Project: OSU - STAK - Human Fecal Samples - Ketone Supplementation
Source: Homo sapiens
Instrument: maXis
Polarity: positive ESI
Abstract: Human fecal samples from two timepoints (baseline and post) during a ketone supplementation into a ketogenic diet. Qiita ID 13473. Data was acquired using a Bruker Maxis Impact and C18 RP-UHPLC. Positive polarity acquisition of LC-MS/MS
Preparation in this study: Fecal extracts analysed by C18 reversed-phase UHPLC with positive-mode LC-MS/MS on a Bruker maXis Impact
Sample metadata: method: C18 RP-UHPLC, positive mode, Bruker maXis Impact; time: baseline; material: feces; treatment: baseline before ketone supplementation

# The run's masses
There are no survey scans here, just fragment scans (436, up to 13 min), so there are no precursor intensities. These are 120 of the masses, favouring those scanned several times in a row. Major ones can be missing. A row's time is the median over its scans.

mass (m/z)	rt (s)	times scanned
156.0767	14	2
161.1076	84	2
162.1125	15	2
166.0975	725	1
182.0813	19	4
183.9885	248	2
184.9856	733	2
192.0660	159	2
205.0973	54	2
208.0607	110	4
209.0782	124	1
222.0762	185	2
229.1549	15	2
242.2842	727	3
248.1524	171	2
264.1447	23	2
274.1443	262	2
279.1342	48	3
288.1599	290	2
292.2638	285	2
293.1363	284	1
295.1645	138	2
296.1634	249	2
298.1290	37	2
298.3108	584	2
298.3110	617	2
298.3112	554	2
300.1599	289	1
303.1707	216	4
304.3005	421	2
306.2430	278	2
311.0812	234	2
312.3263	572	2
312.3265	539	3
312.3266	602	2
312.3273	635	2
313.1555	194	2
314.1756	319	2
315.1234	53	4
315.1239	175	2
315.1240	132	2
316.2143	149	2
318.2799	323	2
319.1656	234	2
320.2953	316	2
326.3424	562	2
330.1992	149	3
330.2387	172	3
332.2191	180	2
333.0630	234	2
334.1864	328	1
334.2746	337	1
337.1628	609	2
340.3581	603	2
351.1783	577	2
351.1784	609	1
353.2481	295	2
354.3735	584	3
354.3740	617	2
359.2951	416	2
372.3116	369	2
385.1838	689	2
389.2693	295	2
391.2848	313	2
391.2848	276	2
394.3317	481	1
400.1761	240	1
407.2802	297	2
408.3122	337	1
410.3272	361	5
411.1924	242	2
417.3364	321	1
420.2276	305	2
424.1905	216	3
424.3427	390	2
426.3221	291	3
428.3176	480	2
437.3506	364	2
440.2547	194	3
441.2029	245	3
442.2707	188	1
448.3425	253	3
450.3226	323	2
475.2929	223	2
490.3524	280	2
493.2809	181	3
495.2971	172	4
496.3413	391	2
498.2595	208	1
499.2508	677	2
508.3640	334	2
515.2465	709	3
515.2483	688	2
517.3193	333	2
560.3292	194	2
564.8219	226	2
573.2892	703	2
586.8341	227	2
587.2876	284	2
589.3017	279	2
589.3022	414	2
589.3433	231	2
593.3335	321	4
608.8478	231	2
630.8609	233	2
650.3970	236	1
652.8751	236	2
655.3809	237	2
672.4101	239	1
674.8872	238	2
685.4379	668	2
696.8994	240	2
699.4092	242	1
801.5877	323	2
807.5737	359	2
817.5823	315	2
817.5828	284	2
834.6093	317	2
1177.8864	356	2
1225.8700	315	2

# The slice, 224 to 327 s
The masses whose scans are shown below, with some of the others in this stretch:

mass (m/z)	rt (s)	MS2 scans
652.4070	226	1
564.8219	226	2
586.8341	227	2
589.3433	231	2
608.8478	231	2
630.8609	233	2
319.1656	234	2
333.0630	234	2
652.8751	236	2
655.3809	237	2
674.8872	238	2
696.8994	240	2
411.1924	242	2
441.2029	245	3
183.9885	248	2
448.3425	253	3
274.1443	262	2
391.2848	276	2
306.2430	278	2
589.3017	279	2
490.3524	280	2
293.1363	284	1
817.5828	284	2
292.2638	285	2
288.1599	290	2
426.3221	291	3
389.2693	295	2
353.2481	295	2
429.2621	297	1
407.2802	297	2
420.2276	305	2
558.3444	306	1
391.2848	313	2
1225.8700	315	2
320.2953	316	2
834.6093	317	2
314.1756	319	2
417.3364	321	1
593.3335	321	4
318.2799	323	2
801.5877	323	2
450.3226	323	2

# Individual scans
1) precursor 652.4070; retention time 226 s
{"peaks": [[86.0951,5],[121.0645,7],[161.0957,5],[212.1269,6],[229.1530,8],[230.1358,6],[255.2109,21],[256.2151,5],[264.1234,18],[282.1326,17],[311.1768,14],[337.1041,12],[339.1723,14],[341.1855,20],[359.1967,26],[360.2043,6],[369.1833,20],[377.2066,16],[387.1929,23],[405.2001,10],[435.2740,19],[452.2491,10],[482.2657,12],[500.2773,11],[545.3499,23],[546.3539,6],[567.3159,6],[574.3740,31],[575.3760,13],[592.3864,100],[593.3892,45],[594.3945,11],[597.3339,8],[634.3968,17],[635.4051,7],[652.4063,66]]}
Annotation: Likely formula C35H57NO10 ([M+H]+, ion C35H58NO10+). This scan alone may not settle the call. Confidence 0.80.
Candidates for C35H57NO10 [M+H]+, with the chance of each: CC(=O)OC1CC(CO)CNC12OC1CC3C4CCC5CC(OC6OC(CO)C(O)C(O)C6O)CCC5(C)C4CCC3(C)C1C2C (in silico), p=0.15; none of these, p=0.85
Peak assignments: 652.4063: C35H58NO10+ precursor; 634.3968: C35H56NO9+ (loss of H2O); 592.3864: C33H54NO8+ (loss of C2H4O2); 574.3740: C33H52NO7+ (loss of C2H6O3); 567.3159: C30H47O10+ (loss of C5H11N); 452.2491: C20H38NO10+; 435.2740: C25H39O6+; 339.1723: C25H23O+; 282.1326: C14H20NO5+; 264.1234: C14H18NO4+; 255.2109: C19H27+; 212.1269: C11H18NO3+; 161.0957: C11H13O+; 121.0645: C8H9O+

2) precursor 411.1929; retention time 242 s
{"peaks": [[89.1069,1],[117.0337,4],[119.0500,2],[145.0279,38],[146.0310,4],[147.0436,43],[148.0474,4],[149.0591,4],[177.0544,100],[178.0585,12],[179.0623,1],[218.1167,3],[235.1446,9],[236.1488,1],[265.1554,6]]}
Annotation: Likely COc1cc(C=CC(=O)NCCCCNC(=O)C=Cc2ccc(O)cc2)ccc1O (C23H26N2O5, [M+H]+). Confidence 0.72. Likely class: Cinnamic acids and derivatives.
Candidates for C23H26N2O5 [M+H]+, with the chance of each: COc1cc(C=CC(=O)NCCCCNC(=O)C=Cc2ccc(O)cc2)ccc1O, p=0.72; Coumaroyl feruloylputrescine, COc1cc(C=CC(=O)N(CCCCN)C(=O)C=Cc2ccc(O)cc2)ccc1O, p=0.04; none of these, p=0.24
Peak assignments: 265.1554: C14H21N2O3+; 235.1446: C13H19N2O2+ from *NCCCCNC(=O)C=Cc1ccc(O)cc1; 177.0544: C10H9O3+ feruloyl acylium; 149.0591: C9H9O2+; 147.0436: C9H7O2+ coumaroyl acylium; 145.0279: C9H5O2+; 117.0337: C8H5O+

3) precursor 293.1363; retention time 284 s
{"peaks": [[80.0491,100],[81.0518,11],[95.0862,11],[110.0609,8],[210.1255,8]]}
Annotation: Small ions: 95.0862 C7H11+, 80.0491 C5H6N+.

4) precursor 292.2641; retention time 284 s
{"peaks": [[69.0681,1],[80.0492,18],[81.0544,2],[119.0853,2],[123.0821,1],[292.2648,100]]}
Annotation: Tentative composition C19H34NO+. Confidence 0.73.
Peak assignments: 292.2648: C19H34NO+ precursor; 119.0853: C9H11+; 80.0492: C5H6N+

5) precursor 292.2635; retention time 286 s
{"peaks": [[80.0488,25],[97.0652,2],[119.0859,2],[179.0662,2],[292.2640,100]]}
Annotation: Likely formula C19H33NO ([M+H]+, ion C19H34NO+). Confidence 0.76.
Peak assignments: 292.2640: C19H34NO+ precursor; 119.0859: C9H11+; 97.0652: C6H9O+; 80.0488: C5H6N+

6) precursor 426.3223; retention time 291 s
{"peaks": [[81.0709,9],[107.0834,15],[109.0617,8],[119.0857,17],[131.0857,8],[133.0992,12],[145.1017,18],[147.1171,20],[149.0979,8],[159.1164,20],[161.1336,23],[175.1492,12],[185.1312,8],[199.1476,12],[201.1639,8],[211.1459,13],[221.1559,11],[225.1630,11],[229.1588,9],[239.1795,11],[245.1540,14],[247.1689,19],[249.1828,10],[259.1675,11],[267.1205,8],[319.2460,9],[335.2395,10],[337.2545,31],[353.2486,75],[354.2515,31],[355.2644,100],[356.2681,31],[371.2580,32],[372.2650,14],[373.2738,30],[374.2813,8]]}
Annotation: [M+NH4]+ of C24H40O5; probably cholic acid, CC(CCC(=O)O)C1CCC2C3C(O)CC4CC(O)CCC4(C)C3CC(O)C12C or a near isomer.

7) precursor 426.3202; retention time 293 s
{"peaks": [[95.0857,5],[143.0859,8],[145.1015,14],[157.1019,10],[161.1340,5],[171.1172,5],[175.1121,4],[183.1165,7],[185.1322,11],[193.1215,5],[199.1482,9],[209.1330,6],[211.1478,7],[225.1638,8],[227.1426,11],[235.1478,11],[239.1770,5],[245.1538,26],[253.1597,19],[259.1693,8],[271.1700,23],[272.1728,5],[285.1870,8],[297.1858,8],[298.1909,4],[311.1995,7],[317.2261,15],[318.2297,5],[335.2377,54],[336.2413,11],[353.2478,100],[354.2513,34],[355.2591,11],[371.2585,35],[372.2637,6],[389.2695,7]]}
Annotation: Ion formula C24H44NO5+; adduct and structure open. Much of the strong signal is not assigned to this ion.

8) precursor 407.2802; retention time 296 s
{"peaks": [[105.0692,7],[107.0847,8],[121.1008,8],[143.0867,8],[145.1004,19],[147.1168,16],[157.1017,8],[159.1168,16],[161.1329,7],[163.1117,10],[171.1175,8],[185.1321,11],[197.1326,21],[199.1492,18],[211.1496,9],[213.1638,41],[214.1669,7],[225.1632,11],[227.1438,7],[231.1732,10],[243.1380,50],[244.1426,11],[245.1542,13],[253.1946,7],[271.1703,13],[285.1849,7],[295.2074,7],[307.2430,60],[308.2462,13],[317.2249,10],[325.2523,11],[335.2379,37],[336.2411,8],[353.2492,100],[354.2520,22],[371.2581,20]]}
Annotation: Neutral formula C24H38O5 ([M+H]+); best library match 3-alpha-7-beta-12-keto, SMILES CC(CCC(=O)O)C1CCC2C3C(O)CC4CC(O)CCC4(C)C3CC(=O)C12C. Compound class: Lipids and lipid-like molecules > Steroids and steroid derivatives.
Peak assignments: 371.2581: C24H35O3+ (loss of 2 H2O); 335.2379: C24H31O+; 325.2523: C23H33O+; 317.2249: C24H29+; 307.2430: C23H31+; 245.1542: C16H21O2+; 231.1732: C16H23O+; 213.1638: C16H21+; 197.1326: C15H17+; 185.1321: C14H17+; 171.1175: C13H15+; 163.1117: C11H15O+; 161.1329: C12H17+; 159.1168: C12H15+; 157.1017: C12H13+; 147.1168: C11H15+; 145.1004: C11H13+; 121.1008: C9H13+; 107.0847: C8H11+; 105.0692: C8H9+

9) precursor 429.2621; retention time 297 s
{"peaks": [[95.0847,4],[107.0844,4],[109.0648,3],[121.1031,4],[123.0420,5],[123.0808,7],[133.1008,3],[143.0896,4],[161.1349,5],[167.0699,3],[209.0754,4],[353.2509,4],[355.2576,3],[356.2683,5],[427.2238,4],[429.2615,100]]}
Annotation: Comes out with scan 8, and together they fit one molecule, C24H38O5, as [M+H]+ there and [M+Na]+ here. The ion is then C24H38NaO5+.
Peak assignments: 429.2615: C24H38NaO5+ precursor; 356.2683: C22H37NaO2+•; 167.0699: C9H11O3+; 133.1008: C10H13+; 123.0808: C8H11O+; 123.0420: C5H8NaO2+; 109.0648: C7H9O+; 107.0844: C8H11+; 95.0847: C7H11+

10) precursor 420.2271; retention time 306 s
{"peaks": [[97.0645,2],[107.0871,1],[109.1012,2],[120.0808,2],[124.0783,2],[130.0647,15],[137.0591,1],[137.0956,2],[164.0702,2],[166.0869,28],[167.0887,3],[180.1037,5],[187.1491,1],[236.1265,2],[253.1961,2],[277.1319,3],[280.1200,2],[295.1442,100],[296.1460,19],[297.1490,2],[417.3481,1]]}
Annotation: Tentative composition C25H30N3O3+. Confidence 0.61.
Peak assignments: 295.1442: C18H19N2O2+; 166.0869: C9H12NO2+; 130.0647: C9H8N+

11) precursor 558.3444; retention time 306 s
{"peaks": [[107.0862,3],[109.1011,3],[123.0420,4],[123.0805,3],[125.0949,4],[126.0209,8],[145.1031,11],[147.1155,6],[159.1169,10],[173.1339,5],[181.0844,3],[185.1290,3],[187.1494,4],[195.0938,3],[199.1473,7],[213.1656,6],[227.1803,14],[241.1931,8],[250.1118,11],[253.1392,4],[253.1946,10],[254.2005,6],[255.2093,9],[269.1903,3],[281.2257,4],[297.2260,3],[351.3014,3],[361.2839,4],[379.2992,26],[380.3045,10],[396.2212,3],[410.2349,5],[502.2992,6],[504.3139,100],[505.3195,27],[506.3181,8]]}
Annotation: Likely formula C29H51NO7S ([M+H]+, ion C29H52NO7S+). Confidence 0.89. Likely class: Steroids and steroid derivatives.
Candidates for C29H51NO7S [M+H]+, with the chance of each: CC(CCCC(C)C1CCC2C3C(O)CC4CC(O)CCC4(C)C3CC(O)C12C)C(=O)NCCS(=O)(=O)O, p=0.44; none of these, p=0.56
Peak assignments: 504.3139: C29H46NO4S+ (loss of 3 H2O); 410.2349: C22H36NO4S+; 379.2992: C27H39O+; 281.2257: C21H29+; 255.2093: C19H27+; 253.1946: C19H25+; 250.1118: C10H20NO4S+; 227.1803: C17H23+; 213.1656: C13H25S+; 199.1473: C15H19+; 159.1169: C12H15+; 126.0209: C2H8NO3S+

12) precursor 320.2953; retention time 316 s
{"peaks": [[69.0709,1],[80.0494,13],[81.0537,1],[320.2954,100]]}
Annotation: Likely formula C21H38NO ([M]+, ion C21H38NO+). Confidence 0.84. Likely class: Pyridines and derivatives.
Candidates for C21H38NO [M]+, with the chance of each: 16-pyridin-1-ium-1-ylhexadecan-1-ol, OCCCCCCCCCCCCCCCC[n+]1ccccc1, p=0.16; none of these, p=0.84
Peak assignments: 320.2954: C21H38NO+ precursor; 80.0494: C5H6N+

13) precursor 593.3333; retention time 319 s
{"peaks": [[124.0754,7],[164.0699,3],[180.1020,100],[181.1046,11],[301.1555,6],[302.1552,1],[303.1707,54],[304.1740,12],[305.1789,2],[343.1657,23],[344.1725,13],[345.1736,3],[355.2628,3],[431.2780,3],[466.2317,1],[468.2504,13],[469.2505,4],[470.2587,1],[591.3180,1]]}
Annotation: [M+H]+ of C33H44N4O6; best candidate, uncertain: Urobilinogen, CCC1=C(C)C(Cc2[nH]c(Cc3[nH]c(CC4NC(=O)C(C)=C4CC)c(C)c3CCC(=O)O)c(CCC(=O)O)c2C)NC1=O. Confidence 0.65. Likely class: Tetrapyrroles and derivatives.
Candidates for C33H44N4O6 [M+H]+, with the chance of each: Urobilinogen, CCC1=C(C)C(Cc2[nH]c(Cc3[nH]c(CC4NC(=O)C(C)=C4CC)c(C)c3CCC(=O)O)c(CCC(=O)O)c2C)NC1=O, p=0.65; CCC1=C(C)C(Cc2[nH]c(Cc3[nH]c(CC4NC(=O)C(CC)=C4C)c(C)c3CCC(=O)O)c(CCC(=O)O)c2C)NC1=O, p=0.06; none of these, p=0.29
Peak assignments: 469.2505: C30H33N2O3+; 344.1725: C19H24N2O4+•; 343.1657: C19H23N2O4+; 303.1707: C17H23N2O3+; 301.1555: C17H21N2O3+; 180.1020: C10H14NO2+; 124.0754: C7H10NO+

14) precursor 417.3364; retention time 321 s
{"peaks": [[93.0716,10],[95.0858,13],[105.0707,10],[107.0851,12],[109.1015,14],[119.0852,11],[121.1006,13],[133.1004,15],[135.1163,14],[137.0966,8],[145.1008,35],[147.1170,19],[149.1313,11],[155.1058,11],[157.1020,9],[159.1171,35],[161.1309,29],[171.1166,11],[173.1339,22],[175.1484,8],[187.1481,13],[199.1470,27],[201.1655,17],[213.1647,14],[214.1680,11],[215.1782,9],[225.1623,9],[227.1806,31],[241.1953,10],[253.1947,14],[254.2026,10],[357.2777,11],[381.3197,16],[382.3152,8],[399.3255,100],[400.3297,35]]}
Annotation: Likely formula C27H48O5 ([M+H-2H2O]+, ion C27H45O3+). Confidence 0.85. Likely class: Steroids and steroid derivatives.
Candidates for C27H48O5 [M+H-2H2O]+, with the chance of each: CC(CO)CC(O)CC(C)C1CCC2C3C(O)CC4CC(O)CCC4(C)C3CC(O)C12C, p=0.06; Latimerol, CC(CCCC(CO)CO)C1CCC2C3C(O)CC4CC(O)CCC4(C)C3CC(O)C12C, p=0.05; 5beta-Bufol, CC(CCCC(C)(O)CO)C1CCC2C3C(O)CC4CC(O)CCC4(C)C3CC(O)C12C, p=0.04; none of these, p=0.85
Peak assignments: 399.3255: C27H43O2+ (loss of H2O); 357.2777: C24H37O2+ (loss of C3H8O); 241.1953: C18H25+; 225.1623: C17H21+; 215.1782: C16H23+; 213.1647: C16H21+; 199.1470: C15H19+; 187.1481: C14H19+; 175.1484: C13H19+; 171.1166: C13H15+; 159.1171: C12H15+; 157.1020: C12H13+; 155.1058: C9H15O2+; 149.1313: C11H17+; 147.1170: C11H15+; 145.1008: C11H13+; 137.0966: C9H13O+; 135.1163: C10H15+; 133.1004: C10H13+; 121.1006: C9H13+; 119.0852: C9H11+; 109.1015: C8H13+; 107.0851: C8H11+; 105.0707: C8H9+; 95.0858: C7H11+

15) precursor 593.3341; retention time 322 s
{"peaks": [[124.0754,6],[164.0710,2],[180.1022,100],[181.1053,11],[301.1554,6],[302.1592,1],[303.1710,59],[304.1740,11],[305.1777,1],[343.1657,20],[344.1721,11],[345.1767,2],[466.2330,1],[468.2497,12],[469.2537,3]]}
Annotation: [M+H]+ of C33H44N4O6; best candidate, uncertain: Urobilinogen, CCC1=C(C)C(Cc2[nH]c(Cc3[nH]c(CC4NC(=O)C(C)=C4CC)c(C)c3CCC(=O)O)c(CCC(=O)O)c2C)NC1=O. Confidence 0.65. Likely class: Tetrapyrroles and derivatives.
Candidates for C33H44N4O6 [M+H]+, with the chance of each: Urobilinogen, CCC1=C(C)C(Cc2[nH]c(Cc3[nH]c(CC4NC(=O)C(C)=C4CC)c(C)c3CCC(=O)O)c(CCC(=O)O)c2C)NC1=O, p=0.65; CCC1=C(C)C(Cc2[nH]c(Cc3[nH]c(CC4NC(=O)C(CC)=C4C)c(C)c3CCC(=O)O)c(CCC(=O)O)c2C)NC1=O, p=0.06; none of these, p=0.29
Peak assignments: 468.2497: C26H34N3O5+; 344.1721: C19H24N2O4+•; 343.1657: C19H23N2O4+; 303.1710: C17H23N2O3+; 301.1554: C17H21N2O3+; 180.1022: C10H14NO2+; 124.0754: C7H10NO+

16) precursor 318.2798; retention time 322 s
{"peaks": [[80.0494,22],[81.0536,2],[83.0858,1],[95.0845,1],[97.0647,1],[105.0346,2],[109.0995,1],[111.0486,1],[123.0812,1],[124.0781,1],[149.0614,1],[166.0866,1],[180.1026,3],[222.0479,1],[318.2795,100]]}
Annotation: Formula candidates: C21H36NO+, score 0.79. If right, neutral C21H35NO, [M+H]+. If C21H36NO+: fragments: 123.0812 C8H11O+, 95.0845 C7H11+, 80.0494 C5H6N+.

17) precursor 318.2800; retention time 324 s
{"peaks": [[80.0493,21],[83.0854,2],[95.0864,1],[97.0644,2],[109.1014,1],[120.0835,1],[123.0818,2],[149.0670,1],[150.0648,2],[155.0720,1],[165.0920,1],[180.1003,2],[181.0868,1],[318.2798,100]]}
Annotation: Likely formula C21H36NO ([M]+, ion C21H36NO+). Confidence 0.72.
Candidates for C21H36NO [M]+, with the chance of each: 16-pyridin-1-ium-1-ylhexadecanal, O=CCCCCCCCCCCCCCCC[n+]1ccccc1, p=0.18; CC(=O)CCCCCCCCCCCCCC[n+]1ccccc1 (in silico), p=0.13; none of these, p=0.69
Peak assignments: 318.2798: C21H36NO+ precursor; 109.1014: C8H13+; 97.0644: C6H9O+; 83.0854: C6H11+; 80.0493: C5H6N+

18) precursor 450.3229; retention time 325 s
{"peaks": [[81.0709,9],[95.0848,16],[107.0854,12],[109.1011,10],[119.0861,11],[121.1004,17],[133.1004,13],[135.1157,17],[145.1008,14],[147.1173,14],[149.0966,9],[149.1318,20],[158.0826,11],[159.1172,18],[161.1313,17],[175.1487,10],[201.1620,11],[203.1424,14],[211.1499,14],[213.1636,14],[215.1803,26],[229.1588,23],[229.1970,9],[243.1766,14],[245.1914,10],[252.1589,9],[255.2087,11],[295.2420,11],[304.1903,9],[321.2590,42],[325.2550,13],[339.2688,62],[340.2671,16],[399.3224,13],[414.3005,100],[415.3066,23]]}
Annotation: Likely Glycoursodeoxycholic acid, CC(CCC(=O)NCC(=O)O)C1CCC2C3C(O)CC4CC(O)CCC4(C)C3CCC12C (C26H43NO5, [M+H]+). Confidence 0.71. Likely class: Steroids and steroid derivatives.
Candidates for C26H43NO5 [M+H]+, with the chance of each: Glycoursodeoxycholic acid, CC(CCC(=O)NCC(=O)O)C1CCC2C3C(O)CC4CC(O)CCC4(C)C3CCC12C, p=0.71; glycodeoxycholic acid, CC(CCC(=O)NCC(=O)O)C1CCC2C3CCC4CC(O)CCC4(C)C3CC(O)C12C, p=0.03; none of these, p=0.26
Peak assignments: 414.3005: C26H40NO3+ (loss of 2 H2O); 339.2688: C24H35O+; 321.2590: C24H33+; 304.1903: C18H26NO3+; 252.1589: C14H22NO3+; 229.1588: C16H21O+; 215.1803: C16H23+; 213.1636: C16H21+; 203.1424: C14H19O+; 175.1487: C13H19+; 161.1313: C12H17+; 159.1172: C12H15+; 149.1318: C11H17+; 149.0966: C10H13O+; 147.1173: C11H15+; 145.1008: C11H13+; 135.1157: C10H15+; 133.1004: C10H13+; 121.1004: C9H13+; 119.0861: C9H11+; 109.1011: C8H13+; 107.0854: C8H11+; 95.0848: C7H11+

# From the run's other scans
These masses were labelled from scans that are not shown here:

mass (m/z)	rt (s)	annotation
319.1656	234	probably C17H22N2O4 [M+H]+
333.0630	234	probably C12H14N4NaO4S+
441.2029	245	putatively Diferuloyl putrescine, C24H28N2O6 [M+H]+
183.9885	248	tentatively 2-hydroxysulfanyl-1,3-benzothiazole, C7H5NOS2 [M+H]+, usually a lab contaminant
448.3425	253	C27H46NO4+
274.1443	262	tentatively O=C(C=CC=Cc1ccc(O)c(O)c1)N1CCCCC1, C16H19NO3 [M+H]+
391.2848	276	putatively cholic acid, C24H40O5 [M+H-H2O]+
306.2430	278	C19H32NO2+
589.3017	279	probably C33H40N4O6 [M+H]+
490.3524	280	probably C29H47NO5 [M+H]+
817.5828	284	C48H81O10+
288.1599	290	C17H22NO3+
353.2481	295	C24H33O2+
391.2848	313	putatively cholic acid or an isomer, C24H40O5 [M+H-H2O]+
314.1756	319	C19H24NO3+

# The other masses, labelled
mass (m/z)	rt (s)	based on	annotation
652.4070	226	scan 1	probably C35H57NO10 [M+H]+
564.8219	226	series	probably an ethoxylated polymer, in a series 44.026 Da apart in neutral mass
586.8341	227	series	probably an ethoxylated polymer, in a series 44.026 Da apart in neutral mass
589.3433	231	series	probably an ethoxylated polymer, in a series 44.026 Da apart in neutral mass
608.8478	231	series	probably an ethoxylated polymer, in a series 44.026 Da apart in neutral mass
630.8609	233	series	probably an ethoxylated polymer, in a series 44.026 Da apart in neutral mass
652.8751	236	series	probably an ethoxylated polymer, in a series 44.026 Da apart in neutral mass
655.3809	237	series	probably an ethoxylated polymer, in a series 44.026 Da apart in neutral mass
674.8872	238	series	probably an ethoxylated polymer, in a series 44.026 Da apart in neutral mass
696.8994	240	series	probably an ethoxylated polymer, in a series 44.026 Da apart in neutral mass
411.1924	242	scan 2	likely COc1cc(C=CC(=O)NCCCCNC(=O)C=Cc2ccc(O)cc2)ccc1O, C23H26N2O5 [M+H]+
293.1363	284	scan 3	unlabelled
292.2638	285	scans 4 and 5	probably C19H33NO [M+H]+
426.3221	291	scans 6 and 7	likely cholic acid or an isomer, C24H40O5 [M+NH4]+
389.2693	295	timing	probably [M+H-H2O]+ of the molecule that gives 407.2802 (putatively 3-alpha-7-beta-12-keto)
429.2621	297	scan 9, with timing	probably [M+Na]+ of the molecule that gives 407.2802 (putatively 3-alpha-7-beta-12-keto)
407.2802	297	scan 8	putatively 3-alpha-7-beta-12-keto, C24H38O5 [M+H]+
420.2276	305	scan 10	tentatively C25H30N3O3+
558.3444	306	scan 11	probably C29H51NO7S [M+H]+
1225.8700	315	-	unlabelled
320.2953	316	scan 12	probably C21H38NO [M]+
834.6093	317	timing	probably [2M+NH4]+ of the molecule that gives 391.2848 (putatively cholic acid or an isomer)
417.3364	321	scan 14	probably C27H48O5 [M+H-2H2O]+
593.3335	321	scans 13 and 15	tentatively Urobilinogen, C33H44N4O6 [M+H]+
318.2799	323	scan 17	probably C21H36NO [M]+
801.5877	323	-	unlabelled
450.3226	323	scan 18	likely Glycoursodeoxycholic acid, C26H43NO5 [M+H]+

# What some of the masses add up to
- At 297 s, 3 masses probably come from one molecule, putatively 3-alpha-7-beta-12-keto (C24H38O5): 407.2802 [M+H]+, 429.2621 [M+Na]+ and 389.2693 [M+H-H2O]+.
- At 313 s, 2 masses probably come from one molecule, putatively cholic acid or an isomer (C24H40O5): 391.2848 [M+H-H2O]+ and 834.6093 [2M+NH4]+.